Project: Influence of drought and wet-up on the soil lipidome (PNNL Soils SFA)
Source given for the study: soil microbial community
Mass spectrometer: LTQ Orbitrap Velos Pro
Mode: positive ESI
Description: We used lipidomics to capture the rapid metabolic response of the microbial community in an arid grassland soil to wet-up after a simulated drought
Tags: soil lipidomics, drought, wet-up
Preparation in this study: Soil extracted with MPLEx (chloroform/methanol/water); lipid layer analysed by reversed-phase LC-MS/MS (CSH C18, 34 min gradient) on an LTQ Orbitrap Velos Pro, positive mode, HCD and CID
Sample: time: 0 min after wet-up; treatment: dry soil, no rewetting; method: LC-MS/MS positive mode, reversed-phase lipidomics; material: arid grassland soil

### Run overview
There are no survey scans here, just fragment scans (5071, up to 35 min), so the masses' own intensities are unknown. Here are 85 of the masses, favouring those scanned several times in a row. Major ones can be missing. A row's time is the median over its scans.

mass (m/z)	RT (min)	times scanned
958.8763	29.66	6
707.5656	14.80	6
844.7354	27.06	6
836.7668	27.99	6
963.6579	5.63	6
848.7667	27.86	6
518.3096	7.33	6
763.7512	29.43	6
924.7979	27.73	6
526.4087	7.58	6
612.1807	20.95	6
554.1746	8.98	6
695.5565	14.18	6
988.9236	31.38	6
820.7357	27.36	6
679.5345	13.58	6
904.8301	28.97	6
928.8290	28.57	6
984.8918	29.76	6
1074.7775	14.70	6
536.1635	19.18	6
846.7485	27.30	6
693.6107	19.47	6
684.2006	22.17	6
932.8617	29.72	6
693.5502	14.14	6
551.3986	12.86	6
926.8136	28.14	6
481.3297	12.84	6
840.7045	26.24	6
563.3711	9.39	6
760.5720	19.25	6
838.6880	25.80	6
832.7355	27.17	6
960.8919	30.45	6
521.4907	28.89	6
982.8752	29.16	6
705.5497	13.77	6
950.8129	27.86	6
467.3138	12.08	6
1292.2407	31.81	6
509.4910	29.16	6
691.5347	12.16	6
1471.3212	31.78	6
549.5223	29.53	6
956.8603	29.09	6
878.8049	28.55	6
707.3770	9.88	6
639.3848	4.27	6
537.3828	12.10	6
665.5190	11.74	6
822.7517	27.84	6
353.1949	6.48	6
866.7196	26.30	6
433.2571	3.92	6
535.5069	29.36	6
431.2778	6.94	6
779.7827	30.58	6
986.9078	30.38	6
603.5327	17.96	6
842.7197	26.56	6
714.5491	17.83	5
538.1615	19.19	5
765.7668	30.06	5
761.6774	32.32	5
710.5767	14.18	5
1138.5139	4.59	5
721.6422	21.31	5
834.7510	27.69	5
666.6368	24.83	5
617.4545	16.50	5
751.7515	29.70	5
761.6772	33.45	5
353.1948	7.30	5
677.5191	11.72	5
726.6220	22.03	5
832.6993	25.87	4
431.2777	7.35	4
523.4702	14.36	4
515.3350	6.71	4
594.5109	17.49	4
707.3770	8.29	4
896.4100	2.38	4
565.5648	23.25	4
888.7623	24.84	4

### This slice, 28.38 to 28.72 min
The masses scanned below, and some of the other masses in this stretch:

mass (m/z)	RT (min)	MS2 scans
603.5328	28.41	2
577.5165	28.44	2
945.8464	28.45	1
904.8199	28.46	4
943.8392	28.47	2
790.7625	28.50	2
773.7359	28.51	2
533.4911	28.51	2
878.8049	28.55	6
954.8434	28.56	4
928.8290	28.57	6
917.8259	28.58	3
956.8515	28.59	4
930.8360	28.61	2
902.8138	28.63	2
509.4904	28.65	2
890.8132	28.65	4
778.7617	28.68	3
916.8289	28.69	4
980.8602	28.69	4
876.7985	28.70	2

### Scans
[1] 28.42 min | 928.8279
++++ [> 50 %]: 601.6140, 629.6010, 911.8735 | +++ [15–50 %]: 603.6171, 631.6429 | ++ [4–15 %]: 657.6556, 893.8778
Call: Ion formula probably C59H110NO6+.

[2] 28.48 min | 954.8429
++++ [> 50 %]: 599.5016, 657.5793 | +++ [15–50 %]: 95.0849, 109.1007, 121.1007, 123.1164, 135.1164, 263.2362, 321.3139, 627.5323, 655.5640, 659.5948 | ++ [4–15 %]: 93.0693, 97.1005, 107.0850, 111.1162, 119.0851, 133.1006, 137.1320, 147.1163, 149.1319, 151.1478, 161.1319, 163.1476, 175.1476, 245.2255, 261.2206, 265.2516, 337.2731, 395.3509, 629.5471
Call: Lipid: TG 58:5 (C61H108O6, [M+NH4]+). Sum composition; the individual chains are not resolved.
Peak formulas, by exact mass:
m/z 659.5948 C43H79O4+
m/z 657.5793 C43H77O4+
m/z 655.5640 C43H75O4+
m/z 629.5471 C41H73O4+
m/z 627.5323 C41H71O4+
m/z 599.5016 C39H67O4+
m/z 395.3509 C25H47O3+
m/z 337.2731 C21H37O3+
m/z 321.3139 C22H41O+
m/z 265.2516 C18H33O+
m/z 263.2362 C18H31O+
m/z 261.2206 C18H29O+
m/z 245.2255 C18H29+
m/z 175.1476 C13H19+
m/z 163.1476 C12H19+
m/z 161.1319 C12H17+
m/z 151.1478 C11H19+
m/z 149.1319 C11H17+
m/z 147.1163 C11H15+
m/z 137.1320 C10H17+
m/z 135.1164 C10H15+
m/z 133.1006 C10H13+
m/z 123.1164 C9H15+
m/z 121.1007 C9H13+
m/z 119.0851 C9H11+
m/z 111.1162 C8H15+
m/z 109.1007 C8H13+
m/z 107.0850 C8H11+
m/z 97.1005 C7H13+
m/z 95.0849 C7H11+
m/z 93.0693 C7H9+

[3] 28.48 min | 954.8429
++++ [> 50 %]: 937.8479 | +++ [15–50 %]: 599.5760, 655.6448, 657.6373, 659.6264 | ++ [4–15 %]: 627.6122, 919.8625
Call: Ion formula probably C61H112NO6+.

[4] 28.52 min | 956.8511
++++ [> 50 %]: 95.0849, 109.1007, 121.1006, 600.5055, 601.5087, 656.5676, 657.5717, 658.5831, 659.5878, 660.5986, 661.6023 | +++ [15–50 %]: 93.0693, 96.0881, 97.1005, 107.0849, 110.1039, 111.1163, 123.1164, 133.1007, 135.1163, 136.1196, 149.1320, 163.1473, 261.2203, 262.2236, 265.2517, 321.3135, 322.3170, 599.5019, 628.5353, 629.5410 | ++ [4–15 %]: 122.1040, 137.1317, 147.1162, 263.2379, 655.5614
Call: Ion formula C61H112NO6+; adduct and structure open. What was isolated is the M+2 isotope of that ion.

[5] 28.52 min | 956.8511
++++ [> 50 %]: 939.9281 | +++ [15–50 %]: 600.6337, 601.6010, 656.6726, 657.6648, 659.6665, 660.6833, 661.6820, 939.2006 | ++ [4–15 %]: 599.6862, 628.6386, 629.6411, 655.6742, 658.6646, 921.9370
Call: Ion formula probably C61H112NO6+. What was isolated is the M+2 isotope of that ion.

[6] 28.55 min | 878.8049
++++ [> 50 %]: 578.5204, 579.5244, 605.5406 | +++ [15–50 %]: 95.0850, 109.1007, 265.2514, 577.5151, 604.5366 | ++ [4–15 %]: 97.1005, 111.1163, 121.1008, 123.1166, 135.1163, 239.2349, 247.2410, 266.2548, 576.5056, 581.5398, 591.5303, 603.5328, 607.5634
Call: Ion formula probably C55H106NO6+. What was isolated is the M+2 isotope of that ion.

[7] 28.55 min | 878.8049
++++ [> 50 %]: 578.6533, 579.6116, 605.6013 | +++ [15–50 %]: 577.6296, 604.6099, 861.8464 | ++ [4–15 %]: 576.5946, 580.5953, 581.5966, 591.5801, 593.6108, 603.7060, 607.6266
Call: Ion formula probably C55H106NO6+. What was isolated is the M+2 isotope of that ion.

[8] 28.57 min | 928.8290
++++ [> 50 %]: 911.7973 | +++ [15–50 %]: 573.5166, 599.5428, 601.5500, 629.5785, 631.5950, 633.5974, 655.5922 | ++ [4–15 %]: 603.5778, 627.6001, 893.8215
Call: Ion formula probably C59H110NO6+.

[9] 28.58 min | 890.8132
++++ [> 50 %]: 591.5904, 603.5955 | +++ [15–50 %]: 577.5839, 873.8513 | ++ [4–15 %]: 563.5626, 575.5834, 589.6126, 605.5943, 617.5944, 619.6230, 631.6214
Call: Ion formula probably C56H108NO6+. A better scan would help confirm this. (p = 0.73)

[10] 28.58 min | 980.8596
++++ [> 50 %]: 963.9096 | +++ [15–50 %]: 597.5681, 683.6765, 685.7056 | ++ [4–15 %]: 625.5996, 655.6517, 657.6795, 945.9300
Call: Ion formula probably C63H114NO6+. Some main peaks are unassigned, so the spectrum may be mixed.

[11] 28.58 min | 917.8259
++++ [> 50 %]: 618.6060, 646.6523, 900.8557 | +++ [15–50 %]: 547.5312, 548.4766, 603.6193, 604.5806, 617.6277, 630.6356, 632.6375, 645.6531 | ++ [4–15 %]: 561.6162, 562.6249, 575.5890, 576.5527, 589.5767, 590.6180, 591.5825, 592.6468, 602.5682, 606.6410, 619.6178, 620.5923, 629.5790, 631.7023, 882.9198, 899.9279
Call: Ion formula probably C57H109N2O6+. Another ion of the same compound would help confirm this.

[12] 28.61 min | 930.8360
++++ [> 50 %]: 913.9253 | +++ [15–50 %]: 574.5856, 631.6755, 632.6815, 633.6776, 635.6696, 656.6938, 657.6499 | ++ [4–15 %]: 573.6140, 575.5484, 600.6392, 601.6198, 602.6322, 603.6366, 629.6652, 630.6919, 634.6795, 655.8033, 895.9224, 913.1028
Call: Ion formula probably C59H110NO6+. What was isolated is the M+2 isotope of that ion.

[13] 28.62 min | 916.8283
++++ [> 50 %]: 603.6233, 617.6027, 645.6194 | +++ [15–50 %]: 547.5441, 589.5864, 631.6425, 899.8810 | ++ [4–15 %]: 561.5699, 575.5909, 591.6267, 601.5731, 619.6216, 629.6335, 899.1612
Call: Ion formula probably C58H110NO6+.

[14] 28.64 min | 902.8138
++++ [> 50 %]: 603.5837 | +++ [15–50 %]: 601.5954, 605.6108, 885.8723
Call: Ion formula probably C57H108NO6+.

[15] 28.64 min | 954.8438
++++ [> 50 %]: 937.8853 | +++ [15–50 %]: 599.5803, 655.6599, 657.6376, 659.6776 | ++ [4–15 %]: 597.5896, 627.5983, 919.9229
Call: Ion formula probably C61H112NO6+.

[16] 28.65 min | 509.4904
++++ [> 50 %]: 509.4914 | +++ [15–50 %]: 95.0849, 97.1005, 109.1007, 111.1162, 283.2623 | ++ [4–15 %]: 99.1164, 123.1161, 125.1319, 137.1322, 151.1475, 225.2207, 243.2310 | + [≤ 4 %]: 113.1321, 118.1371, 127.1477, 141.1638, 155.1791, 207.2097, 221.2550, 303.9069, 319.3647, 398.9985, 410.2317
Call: Ion formula probably C33H65O3+. (p = 0.66).
Peak formulas, by exact mass:
m/z 509.4914 precursor
m/z 283.2623 C18H35O2+
m/z 243.2310 C15H31O2+
m/z 225.2207 C15H29O+
m/z 207.2097 C15H27+
m/z 155.1791 C11H23+
m/z 151.1475 C11H19+
m/z 141.1638 C10H21+
m/z 137.1322 C10H17+
m/z 127.1477 C9H19+
m/z 125.1319 C9H17+
m/z 123.1161 C9H15+
m/z 113.1321 C8H17+
m/z 111.1162 C8H15+
m/z 109.1007 C8H13+
m/z 99.1164 C7H15+
m/z 97.1005 C7H13+
m/z 95.0849 C7H11+

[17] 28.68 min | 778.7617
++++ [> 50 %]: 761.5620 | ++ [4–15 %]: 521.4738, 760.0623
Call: Ion formula probably C50H100NO4+. A better scan would help confirm this. Some main peaks are unassigned, so the spectrum may be mixed.

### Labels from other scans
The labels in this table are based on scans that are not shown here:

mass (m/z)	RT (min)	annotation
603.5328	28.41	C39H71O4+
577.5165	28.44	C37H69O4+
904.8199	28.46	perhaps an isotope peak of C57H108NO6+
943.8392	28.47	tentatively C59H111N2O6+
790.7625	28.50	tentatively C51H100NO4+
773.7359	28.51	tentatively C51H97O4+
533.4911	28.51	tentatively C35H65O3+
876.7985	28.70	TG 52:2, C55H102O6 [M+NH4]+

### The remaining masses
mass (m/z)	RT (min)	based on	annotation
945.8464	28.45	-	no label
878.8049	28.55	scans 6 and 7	perhaps an isotope peak of C55H106NO6+
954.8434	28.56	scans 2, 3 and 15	TG 58:5, C61H108O6 [M+NH4]+
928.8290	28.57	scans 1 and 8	tentatively C59H110NO6+
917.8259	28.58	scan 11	tentatively C57H109N2O6+
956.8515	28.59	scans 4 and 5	perhaps an isotope peak of C61H112NO6+
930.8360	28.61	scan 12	perhaps an isotope peak of C59H110NO6+
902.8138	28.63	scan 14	tentatively C57H108NO6+
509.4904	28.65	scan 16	tentatively C33H65O3+
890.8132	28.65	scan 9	tentatively C56H108NO6+
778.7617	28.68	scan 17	tentatively C50H100NO4+ (the spectrum may be mixed)
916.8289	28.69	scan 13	tentatively C58H110NO6+
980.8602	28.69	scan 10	tentatively C63H114NO6+ (the spectrum may be mixed)